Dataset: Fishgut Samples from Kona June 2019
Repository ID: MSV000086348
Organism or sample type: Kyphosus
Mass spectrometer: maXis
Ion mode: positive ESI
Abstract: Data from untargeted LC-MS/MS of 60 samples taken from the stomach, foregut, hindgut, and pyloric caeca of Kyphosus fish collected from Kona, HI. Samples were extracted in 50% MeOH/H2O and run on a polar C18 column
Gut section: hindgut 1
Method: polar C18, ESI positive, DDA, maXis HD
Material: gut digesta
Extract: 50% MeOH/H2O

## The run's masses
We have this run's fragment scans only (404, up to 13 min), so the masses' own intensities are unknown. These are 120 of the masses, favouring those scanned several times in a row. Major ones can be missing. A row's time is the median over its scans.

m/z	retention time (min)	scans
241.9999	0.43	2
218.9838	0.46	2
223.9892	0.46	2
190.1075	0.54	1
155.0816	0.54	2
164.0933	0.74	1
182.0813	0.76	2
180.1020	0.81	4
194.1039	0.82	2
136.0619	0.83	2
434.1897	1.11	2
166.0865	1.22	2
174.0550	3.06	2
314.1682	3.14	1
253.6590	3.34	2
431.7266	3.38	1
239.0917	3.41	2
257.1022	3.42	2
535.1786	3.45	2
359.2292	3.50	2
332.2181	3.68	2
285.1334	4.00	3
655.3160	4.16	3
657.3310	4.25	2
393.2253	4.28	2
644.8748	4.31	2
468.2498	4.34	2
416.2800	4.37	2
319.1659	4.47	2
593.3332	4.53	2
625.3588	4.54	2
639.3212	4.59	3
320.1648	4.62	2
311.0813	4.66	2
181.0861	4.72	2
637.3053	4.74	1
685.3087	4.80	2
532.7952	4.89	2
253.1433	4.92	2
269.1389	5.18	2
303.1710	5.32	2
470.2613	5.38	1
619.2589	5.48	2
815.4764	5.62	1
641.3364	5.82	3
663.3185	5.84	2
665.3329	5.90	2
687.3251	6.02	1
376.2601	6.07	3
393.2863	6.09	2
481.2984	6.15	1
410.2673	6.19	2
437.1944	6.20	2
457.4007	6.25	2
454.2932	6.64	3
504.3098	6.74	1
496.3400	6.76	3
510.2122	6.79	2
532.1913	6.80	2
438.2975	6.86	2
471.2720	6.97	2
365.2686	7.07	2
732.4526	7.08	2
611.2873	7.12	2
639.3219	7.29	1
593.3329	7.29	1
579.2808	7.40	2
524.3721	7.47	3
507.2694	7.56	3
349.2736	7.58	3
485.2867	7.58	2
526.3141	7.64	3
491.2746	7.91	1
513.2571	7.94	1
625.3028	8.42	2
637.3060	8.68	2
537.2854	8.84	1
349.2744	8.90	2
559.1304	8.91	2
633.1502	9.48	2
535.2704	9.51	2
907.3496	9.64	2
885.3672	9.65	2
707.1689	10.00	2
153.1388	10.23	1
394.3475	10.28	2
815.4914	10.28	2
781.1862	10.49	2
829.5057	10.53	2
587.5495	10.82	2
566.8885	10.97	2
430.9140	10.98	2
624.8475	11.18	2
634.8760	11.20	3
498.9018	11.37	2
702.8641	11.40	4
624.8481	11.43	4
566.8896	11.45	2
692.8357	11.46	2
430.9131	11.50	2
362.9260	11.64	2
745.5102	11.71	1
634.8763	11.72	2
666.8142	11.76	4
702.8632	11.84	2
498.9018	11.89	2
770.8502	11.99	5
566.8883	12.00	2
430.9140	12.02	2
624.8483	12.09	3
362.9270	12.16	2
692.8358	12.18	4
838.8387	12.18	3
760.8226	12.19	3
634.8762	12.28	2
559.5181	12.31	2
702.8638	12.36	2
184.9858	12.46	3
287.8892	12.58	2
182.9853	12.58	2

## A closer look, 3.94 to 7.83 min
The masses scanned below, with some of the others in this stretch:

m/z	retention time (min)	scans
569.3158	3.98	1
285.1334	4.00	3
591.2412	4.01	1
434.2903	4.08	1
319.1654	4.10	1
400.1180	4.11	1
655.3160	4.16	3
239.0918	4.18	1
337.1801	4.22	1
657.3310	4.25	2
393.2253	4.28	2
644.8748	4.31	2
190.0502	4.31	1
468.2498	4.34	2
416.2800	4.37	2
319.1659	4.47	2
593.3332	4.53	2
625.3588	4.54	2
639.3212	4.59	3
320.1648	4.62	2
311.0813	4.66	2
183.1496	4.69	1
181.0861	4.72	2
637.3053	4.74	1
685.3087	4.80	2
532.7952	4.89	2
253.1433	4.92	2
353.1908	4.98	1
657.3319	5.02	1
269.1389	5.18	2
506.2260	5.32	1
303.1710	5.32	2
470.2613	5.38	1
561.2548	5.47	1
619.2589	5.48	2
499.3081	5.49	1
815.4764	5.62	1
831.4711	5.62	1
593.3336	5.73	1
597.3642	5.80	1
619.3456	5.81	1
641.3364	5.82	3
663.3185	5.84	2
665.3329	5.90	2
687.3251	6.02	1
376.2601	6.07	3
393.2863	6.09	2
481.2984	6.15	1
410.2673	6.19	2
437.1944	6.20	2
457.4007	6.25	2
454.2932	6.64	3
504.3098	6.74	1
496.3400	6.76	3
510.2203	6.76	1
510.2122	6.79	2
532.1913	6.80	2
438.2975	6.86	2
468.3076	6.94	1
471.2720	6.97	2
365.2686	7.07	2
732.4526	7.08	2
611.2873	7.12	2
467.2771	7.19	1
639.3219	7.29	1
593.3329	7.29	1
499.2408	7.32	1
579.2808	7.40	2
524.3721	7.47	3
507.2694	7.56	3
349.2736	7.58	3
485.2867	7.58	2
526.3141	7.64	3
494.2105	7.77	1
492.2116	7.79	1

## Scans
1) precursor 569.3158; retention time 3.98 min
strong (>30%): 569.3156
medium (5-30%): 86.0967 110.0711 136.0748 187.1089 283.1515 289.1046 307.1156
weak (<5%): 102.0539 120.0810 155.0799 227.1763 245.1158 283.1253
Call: By mass alone: 120.0810 C8H10N+, 110.0711 C5H8N3+, 86.0967 C5H12N+. Often a marker: 120.0810 (phenylalanine immonium), 110.0711 (histidine immonium), 86.0967 (leucine or isoleucine immonium); isomers are possible. No confident formula. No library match.

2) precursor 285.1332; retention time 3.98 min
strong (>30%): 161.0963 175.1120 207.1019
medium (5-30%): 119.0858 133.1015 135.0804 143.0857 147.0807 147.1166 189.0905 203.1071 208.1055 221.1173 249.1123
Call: Ion C14H21O6+, likely [M+H]+ of C14H20O6; structure open. (p = 0.96).
Peaks:
- 249.1123 C14H17O4+ loss of 2 H2O
- 221.1173 C13H17O3+ loss of CH2O2 + H2O
- 207.1019 C12H15O3+ loss of C2H6O3
- 203.1071 C13H15O2+
- 189.0905 C12H13O2+
- 175.1120 C12H15O+ loss of C2H6O5
- 161.0963 C11H13O+ loss of C3H8O5
- 147.1166 C11H15+ loss of C3H6O6
- 147.0807 C10H11O+ loss of C4H10O5
- 143.0857 C11H11+
- 135.0804 C9H11O+ loss of C5H10O5
- 133.1015 C10H13+ loss of C4H8O6
- 119.0858 C9H11+ loss of C5H10O6

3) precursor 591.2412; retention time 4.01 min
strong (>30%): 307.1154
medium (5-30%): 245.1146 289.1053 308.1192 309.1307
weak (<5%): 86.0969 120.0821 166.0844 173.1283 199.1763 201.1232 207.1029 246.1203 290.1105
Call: Appears at about the same time as scan 2, and the two masses fit one molecule, C14H20O6, as [M+H]+ there and [2M+Na]+ here. That would make the ion C28H40NaO12+.
Peaks:
- 309.1307 C14H22NaO6+
- 307.1154 C14H20NaO6+
- 289.1053 C14H18NaO5+
- 245.1146 C13H18NaO3+

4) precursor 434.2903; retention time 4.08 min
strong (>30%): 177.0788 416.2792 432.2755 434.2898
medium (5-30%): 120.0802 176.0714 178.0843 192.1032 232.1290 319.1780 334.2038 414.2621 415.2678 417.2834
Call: Ion C25H40NO5+, likely [M+H]+ of C25H39NO5; structure open. (p = 0.71).
Peaks:
- 434.2898 C25H40NO5+ (precursor)
- 416.2792 C25H38NO4+ loss of H2O
- 319.1780 C18H25NO4+•
- 177.0788 C10H11NO2+•
- 176.0714 C10H10NO2+
- 120.0802 C8H10N+

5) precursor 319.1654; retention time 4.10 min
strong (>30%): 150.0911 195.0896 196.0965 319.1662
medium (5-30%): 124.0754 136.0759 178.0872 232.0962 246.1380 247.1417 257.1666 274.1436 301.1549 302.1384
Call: Ion formula C17H23N2O4+; adduct and structure open. (p = 0.97).
Peaks:
- 319.1662 C17H23N2O4+ (precursor)
- 302.1384 C17H20NO4+ loss of NH3
- 301.1549 C17H21N2O3+ loss of H2O
- 274.1436 C16H20NO3+ loss of CH3NO
- 232.0962 C13H14NO3+ loss of C4H9NO
- 196.0965 C10H14NO3+ loss of C7H9NO
- 195.0896 C10H13NO3+•
- 178.0872 C10H12NO2+ loss of C7H11NO2
- 150.0911 C9H12NO+ loss of C8H11NO3
- 136.0759 C8H10NO+ loss of C9H13NO3
- 124.0754 C7H10NO+ loss of C10H13NO3

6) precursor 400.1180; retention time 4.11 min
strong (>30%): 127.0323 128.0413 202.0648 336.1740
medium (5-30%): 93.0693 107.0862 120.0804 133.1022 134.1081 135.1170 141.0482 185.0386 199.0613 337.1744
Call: By mass alone: 135.1170 C10H15+, 133.1022 C10H13+, 120.0804 C8H10N+, 107.0862 C8H11+, 93.0693 C7H9+. No confident formula. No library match.

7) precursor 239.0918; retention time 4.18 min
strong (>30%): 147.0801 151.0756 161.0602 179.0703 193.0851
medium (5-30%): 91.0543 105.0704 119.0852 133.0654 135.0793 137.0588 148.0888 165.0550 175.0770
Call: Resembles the [M+H]+ spectrum of 7,8-dihydroxy-3,5,7-trimethyl-8H-isochromen-6-one (CC1=CC2=C(C)C(=O)C(C)(O)C(O)C2=CO1, m/z 223.0965); the precursor differs by +O. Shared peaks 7, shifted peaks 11. Formula C12H14O5, [M+H]+. The formula is firmer than the structure.
Peaks:
- 179.0703 C10H11O3+ loss of C2H4O2
- 161.0602 C10H9O2+ loss of C2H6O3
- 151.0756 C9H11O2+ loss of C3H4O3
- 148.0888 C10H12O+•
- 147.0801 C10H11O+ loss of C2H4O4
- 133.0654 C9H9O+ loss of C3H6O4
- 119.0852 C9H11+ loss of C3H4O5
- 105.0704 C8H9+ loss of C4H6O5
- 91.0543 C7H7+ loss of C5H8O5

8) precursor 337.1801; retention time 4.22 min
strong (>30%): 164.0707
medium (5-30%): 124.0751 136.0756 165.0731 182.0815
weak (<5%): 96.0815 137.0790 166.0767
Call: Candidate ion formulas, none certain: C14H29N2O5S+ 0.11. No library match.

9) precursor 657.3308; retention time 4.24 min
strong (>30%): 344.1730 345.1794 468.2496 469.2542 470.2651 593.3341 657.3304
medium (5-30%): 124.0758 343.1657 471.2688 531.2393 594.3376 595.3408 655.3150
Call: By mass alone: 124.0758 C7H10NO+. Candidate ion formulas, none certain: C40H46N2NaO5+ 0.29. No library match.

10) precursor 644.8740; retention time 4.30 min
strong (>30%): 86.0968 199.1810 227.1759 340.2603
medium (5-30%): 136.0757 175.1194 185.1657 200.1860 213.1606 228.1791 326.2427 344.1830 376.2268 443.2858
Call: By mass alone: 86.0968 C5H12N+. Often a marker: 86.0968 (leucine or isoleucine immonium); isomers are possible. No confident formula. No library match.

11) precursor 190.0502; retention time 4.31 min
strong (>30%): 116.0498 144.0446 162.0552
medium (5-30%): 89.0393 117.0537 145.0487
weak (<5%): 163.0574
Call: C10H7NO3, seen as [M+H]+. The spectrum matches Kynurenic acid, O=C(O)c1cc(O)c2ccccc2n1 (MSI level 2).
Peaks:
- 162.0552 C9H8NO2+ loss of CO
- 144.0446 C9H6NO+ loss of CH2O2
- 116.0498 C8H6N+ loss of C2H2O3
- 89.0393 C7H5+ loss of C3H3NO3

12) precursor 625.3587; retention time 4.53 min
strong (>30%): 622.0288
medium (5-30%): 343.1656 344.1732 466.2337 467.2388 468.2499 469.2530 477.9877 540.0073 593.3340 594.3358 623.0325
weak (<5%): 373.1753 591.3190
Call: Best ion formula, uncertain: C34H49N4O7+. A better scan would help confirm this. Some main peaks are unassigned, so the spectrum may be mixed.

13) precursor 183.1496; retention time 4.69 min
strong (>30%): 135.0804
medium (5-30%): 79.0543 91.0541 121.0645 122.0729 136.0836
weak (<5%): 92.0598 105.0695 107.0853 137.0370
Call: By mass alone: 79.0543 C6H7+. Candidate ion formulas, none certain: C10H19N2O+ 0.10. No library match.

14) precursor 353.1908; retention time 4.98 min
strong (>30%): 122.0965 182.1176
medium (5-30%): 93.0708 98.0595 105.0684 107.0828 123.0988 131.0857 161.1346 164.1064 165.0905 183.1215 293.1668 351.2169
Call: By mass alone: 131.0857 C10H11+, 122.0965 C8H12N+, 93.0708 C7H9+. No confident formula. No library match.

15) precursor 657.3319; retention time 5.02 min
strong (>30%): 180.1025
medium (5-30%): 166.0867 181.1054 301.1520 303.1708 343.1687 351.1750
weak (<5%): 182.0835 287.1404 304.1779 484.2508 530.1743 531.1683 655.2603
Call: No confident formula. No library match.

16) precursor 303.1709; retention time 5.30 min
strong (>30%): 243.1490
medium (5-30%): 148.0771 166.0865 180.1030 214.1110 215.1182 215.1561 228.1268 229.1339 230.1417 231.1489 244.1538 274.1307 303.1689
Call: Tentatively CCC1=C(C)C(=O)NC1=Cc1[nH]c(C)c(CCC(=O)O)c1C or a related isomer (C17H22N2O3, [M+H]+). (p = 0.51). Class: Tetrapyrroles and derivatives.
Chance of each structure for C17H22N2O3 [M+H]+:
- CCC1=C(C)C(=O)NC1=Cc1[nH]c(C)c(CCC(=O)O)c1C: 0.20
- CCC1=C(CC)C(=Cc2[nH]cc(CCC(=O)O)c2C)NC1=O: 0.04
- CCC1=C(C)C(=O)NC1=Cc1cc(C)c(CCCC(=O)O)[nH]1: 0.03
- none of these: 0.73
Peaks:
- 303.1689 C17H23N2O3+ (precursor)
- 243.1490 C15H19N2O+ loss of C2H4O2
- 231.1489 C14H19N2O+ loss of C3H4O2
- 230.1417 C14H18N2O+•
- 229.1339 C14H17N2O+ loss of C3H6O2
- 215.1182 C13H15N2O+ loss of C4H8O2
- 180.1030 C10H14NO2+ loss of C7H9NO
- 166.0865 C9H12NO2+ loss of C8H11NO

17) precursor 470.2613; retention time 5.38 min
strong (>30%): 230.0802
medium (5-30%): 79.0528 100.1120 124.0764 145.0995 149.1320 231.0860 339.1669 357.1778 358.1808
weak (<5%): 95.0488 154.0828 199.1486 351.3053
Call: Ion C24H37N3NaO5+, likely [M+Na]+ of C24H37N3O5; structure open. (p = 0.88).
Peaks:
- 357.1778 C18H26N2NaO4+ loss of C6H11NO
- 339.1669 C18H24N2NaO3+ loss of C6H13NO2
- 230.0802 C11H13NNaO3+
- 199.1486 C15H19+
- 154.0828 C3H12N3O4+
- 149.1320 C11H17+
- 124.0764 C7H10NO+
- 100.1120 C6H14N+
- 95.0488 C6H7O+

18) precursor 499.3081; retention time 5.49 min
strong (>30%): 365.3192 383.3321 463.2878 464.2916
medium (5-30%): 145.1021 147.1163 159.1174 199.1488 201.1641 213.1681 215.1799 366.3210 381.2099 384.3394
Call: Best ion formula, uncertain: C27H47O6S+. (p = 0.76).
Peaks:
- 463.2878 C27H43O4S+ loss of 2 H2O
- 381.2099 C21H33O4S+ loss of C6H14O2
- 215.1799 C16H23+
- 213.1681 C13H25S+
- 201.1641 C15H21+
- 199.1488 C15H19+
- 159.1174 C12H15+
- 147.1163 C11H15+
- 145.1021 C11H13+

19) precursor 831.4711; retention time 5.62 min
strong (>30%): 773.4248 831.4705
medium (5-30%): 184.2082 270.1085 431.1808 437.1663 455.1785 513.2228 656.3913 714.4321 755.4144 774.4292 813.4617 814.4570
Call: Mass differences fit H2O to 813.4617. No confident formula. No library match.

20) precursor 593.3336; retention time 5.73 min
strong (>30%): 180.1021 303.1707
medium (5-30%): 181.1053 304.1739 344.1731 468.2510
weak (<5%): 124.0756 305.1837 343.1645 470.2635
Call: [M+H]+ of C33H44N4O6; best candidate, uncertain: Urobilinogen, CCC1=C(C)C(Cc2[nH]c(Cc3[nH]c(CC4NC(=O)C(C)=C4CC)c(C)c3CCC(=O)O)c(CCC(=O)O)c2C)NC1=O. (p = 0.65). Class: Tetrapyrroles and derivatives.
Chance of each structure for C33H44N4O6 [M+H]+:
- Urobilinogen, CCC1=C(C)C(Cc2[nH]c(Cc3[nH]c(CC4NC(=O)C(C)=C4CC)c(C)c3CCC(=O)O)c(CCC(=O)O)c2C)NC1=O: 0.65
- CCC1=C(C)C(Cc2[nH]c(Cc3[nH]c(CC4NC(=O)C(CC)=C4C)c(C)c3CCC(=O)O)c(CCC(=O)O)c2C)NC1=O: 0.06
- none of these: 0.29
Peaks:
- 468.2510 C26H34N3O5+ loss of C7H11NO
- 343.1645 C19H23N2O4+
- 303.1707 C17H23N2O3+
- 180.1021 C10H14NO2+
- 124.0756 C7H10NO+

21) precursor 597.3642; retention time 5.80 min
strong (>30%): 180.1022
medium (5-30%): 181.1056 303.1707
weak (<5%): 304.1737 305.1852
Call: Likely Stercobilinogen, CCC1C(=O)NC(Cc2[nH]c(Cc3[nH]c(CC4NC(=O)C(C)C4CC)c(C)c3CCC(=O)O)c(CCC(=O)O)c2C)C1C (C33H48N4O6, [M+H]+). (p = 0.70). Class: Tetrapyrroles and derivatives.
Chance of each structure for C33H48N4O6 [M+H]+:
- Stercobilinogen, CCC1C(=O)NC(Cc2[nH]c(Cc3[nH]c(CC4NC(=O)C(C)C4CC)c(C)c3CCC(=O)O)c(CCC(=O)O)c2C)C1C: 0.70
- none of these: 0.30
Peaks:
- 305.1852 C17H25N2O3+
- 303.1707 C17H23N2O3+
- 180.1022 C10H14NO2+

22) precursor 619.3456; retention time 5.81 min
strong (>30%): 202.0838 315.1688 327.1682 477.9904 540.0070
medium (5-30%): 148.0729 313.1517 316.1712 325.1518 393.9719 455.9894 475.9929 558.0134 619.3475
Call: Comes out with scan 21, and together they fit one molecule, C33H48N4O6, as [M+H]+ there and [M+Na]+ here. [M+Na]+ of C33H48N4O6; best candidate, uncertain: Stercobilinogen, CCC1C(=O)NC(Cc2[nH]c(Cc3[nH]c(CC4NC(=O)C(C)C4CC)c(C)c3CCC(=O)O)c(CCC(=O)O)c2C)C1C. (p = 0.70).
Chance of each structure for C33H48N4O6 [M+Na]+:
- Stercobilinogen, CCC1C(=O)NC(Cc2[nH]c(Cc3[nH]c(CC4NC(=O)C(C)C4CC)c(C)c3CCC(=O)O)c(CCC(=O)O)c2C)C1C: 0.70
- none of these: 0.30
Peaks:
- 619.3475 C33H48N4NaO6+ (precursor)
- 315.1688 C16H24N2NaO3+
- 202.0838 C10H13NNaO2+

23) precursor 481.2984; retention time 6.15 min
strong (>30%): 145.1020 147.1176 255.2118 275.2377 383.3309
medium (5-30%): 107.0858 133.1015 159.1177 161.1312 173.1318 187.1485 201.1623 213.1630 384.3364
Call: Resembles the [M+H-2H2O]+ spectrum of CARP toxin (CC(CCCC(CO)COS(=O)(=O)O)C1CCC2C3C(O)CC4CC(O)CCC4(C)C3CC(O)C12C, m/z 497.2931); the precursor differs by -O. (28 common, 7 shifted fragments) Ion formula C27H45O5S+. The formula is firmer than the structure.
Peaks:
- 383.3309 C27H43O+ loss of H2O4S
- 275.2377 C19H31O+
- 255.2118 C19H27+
- 213.1630 C16H21+
- 187.1485 C14H19+
- 173.1318 C13H17+
- 159.1177 C12H15+
- 147.1176 C11H15+
- 145.1020 C11H13+
- 133.1015 C10H13+
- 107.0858 C8H11+

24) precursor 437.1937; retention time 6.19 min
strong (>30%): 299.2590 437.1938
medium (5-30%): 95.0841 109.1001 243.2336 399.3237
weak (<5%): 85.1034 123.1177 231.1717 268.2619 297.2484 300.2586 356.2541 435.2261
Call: Best ion formula, uncertain: C24H30NaO6+. A better scan would help confirm this.

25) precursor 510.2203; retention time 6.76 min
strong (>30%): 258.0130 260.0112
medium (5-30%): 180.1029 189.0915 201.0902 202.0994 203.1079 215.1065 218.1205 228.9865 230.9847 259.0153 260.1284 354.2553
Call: Likely calcium adduct ion: CaC16H39N4O10Na+. (p = 0.59)

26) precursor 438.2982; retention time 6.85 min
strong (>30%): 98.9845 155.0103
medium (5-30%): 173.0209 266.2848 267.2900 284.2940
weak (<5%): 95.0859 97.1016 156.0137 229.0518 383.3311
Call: Ion C21H45NO6P+, likely [M+H]+ of C21H44NO6P; structure open. (p = 0.97). Class: Glycerophospholipids.
Peaks:
- 284.2940 C18H38NO+ loss of C3H7O5P
- 266.2848 C18H36N+ loss of C3H9O6P
- 173.0209 C3H10O6P+
- 155.0103 C3H8O5P+
- 98.9845 H4O4P+

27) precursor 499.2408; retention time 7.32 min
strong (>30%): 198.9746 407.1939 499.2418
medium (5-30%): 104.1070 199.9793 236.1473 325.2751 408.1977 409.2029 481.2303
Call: By mass alone: 104.1070 C5H14NO+. Candidate ion formulas, none certain: C23H39N4O4S2+ 0.14. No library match.

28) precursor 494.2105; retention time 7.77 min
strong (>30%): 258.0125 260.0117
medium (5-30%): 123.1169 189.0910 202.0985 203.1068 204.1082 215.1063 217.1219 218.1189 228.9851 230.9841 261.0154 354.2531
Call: By mass alone: 123.1169 C9H15+. No confident formula. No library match.

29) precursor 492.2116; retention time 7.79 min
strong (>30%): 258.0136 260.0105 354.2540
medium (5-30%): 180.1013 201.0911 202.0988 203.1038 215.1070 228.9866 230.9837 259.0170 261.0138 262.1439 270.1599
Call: No confident formula. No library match.

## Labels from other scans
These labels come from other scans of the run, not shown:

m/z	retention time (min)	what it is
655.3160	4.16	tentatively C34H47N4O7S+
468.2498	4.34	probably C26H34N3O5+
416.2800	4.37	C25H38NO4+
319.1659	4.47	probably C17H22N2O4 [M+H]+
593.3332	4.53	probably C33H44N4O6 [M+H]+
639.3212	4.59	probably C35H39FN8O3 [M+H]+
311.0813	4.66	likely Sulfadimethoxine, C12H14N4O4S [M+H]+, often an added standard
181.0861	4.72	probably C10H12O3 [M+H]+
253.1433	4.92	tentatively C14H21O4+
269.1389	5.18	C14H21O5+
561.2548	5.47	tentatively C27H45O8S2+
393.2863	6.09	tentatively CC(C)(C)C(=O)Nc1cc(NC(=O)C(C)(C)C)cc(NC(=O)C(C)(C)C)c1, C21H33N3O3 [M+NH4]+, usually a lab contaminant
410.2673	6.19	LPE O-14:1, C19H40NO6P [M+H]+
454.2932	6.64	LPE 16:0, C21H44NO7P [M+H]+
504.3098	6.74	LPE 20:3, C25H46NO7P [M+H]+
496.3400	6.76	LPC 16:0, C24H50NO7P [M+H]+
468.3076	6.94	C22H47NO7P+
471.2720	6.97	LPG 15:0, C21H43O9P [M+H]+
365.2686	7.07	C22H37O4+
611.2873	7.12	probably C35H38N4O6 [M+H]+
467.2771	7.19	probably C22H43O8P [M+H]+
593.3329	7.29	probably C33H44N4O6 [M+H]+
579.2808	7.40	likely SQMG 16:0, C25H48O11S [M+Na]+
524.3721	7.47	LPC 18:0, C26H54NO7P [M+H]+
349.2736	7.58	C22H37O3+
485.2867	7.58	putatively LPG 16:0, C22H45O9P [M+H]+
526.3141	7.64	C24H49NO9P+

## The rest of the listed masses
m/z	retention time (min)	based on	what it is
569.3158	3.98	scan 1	not assigned
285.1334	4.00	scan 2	probably C14H20O6 [M+H]+
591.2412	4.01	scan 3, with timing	probably [2M+Na]+ of the molecule that gives 285.1334 (C14H20O6)
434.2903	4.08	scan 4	probably C25H39NO5 [M+H]+
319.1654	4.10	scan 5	C17H23N2O4+
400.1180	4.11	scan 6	not assigned
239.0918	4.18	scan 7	probably C12H14O5 [M+H]+
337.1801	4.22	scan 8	not assigned
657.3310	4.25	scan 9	not assigned
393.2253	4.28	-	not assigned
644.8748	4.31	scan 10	not assigned
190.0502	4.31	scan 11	putatively Kynurenic acid, C10H7NO3 [M+H]+
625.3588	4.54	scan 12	tentatively C34H49N4O7+ (the spectrum may be mixed)
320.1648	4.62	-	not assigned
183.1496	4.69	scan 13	not assigned
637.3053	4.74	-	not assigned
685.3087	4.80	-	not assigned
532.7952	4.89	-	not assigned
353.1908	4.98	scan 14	not assigned
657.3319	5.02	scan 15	not assigned
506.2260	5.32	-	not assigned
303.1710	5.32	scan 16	tentatively CCC1=C(C)C(=O)NC1=Cc1[nH]c(C)c(CCC(=O)O)c1C or an isomer, C17H22N2O3 [M+H]+
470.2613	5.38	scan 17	probably C24H37N3O5 [M+Na]+
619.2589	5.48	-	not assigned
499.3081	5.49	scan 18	tentatively C27H47O6S+
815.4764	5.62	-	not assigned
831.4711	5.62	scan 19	not assigned
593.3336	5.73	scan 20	tentatively Urobilinogen, C33H44N4O6 [M+H]+
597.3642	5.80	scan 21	likely Stercobilinogen, C33H48N4O6 [M+H]+
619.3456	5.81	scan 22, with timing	probably [M+Na]+ of the molecule that gives 597.3642 (likely Stercobilinogen)
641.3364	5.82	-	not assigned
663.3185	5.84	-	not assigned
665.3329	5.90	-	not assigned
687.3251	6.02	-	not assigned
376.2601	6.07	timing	probably [M+H]+ of the molecule that gives 393.2863 (C21H33N3O3), usually a lab contaminant
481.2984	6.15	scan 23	C27H45O5S+
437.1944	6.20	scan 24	tentatively C24H30NaO6+
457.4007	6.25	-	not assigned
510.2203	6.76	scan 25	probably a calcium adduct ion
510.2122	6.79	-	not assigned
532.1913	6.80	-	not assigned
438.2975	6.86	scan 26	probably C21H44NO6P [M+H]+
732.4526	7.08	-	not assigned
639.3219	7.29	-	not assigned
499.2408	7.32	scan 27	not assigned
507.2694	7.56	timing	probably [M+Na]+ of the molecule that gives 485.2867 (putatively LPG 16:0)
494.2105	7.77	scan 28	not assigned
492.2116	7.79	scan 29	not assigned

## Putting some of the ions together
- At 4.00 min, 2 masses probably come from one molecule, C14H20O6: 285.1334 [M+H]+ and 591.2412 [2M+Na]+.
- At 5.80 min, 2 masses probably come from one molecule, likely Stercobilinogen (C33H48N4O6): 597.3642 [M+H]+ and 619.3456 [M+Na]+.
- At 6.09 min, 2 masses probably come from one molecule, tentatively CC(C)(C)C(=O)Nc1cc(NC(=O)C(C)(C)C)cc(NC(=O)C(C)(C)C)c1 (C21H33N3O3), usually a lab contaminant: 393.2863 [M+NH4]+ and 376.2601 [M+H]+.
- At 7.58 min, 2 masses probably come from one molecule, putatively LPG 16:0 (C22H45O9P): 485.2867 [M+H]+ and 507.2694 [M+Na]+.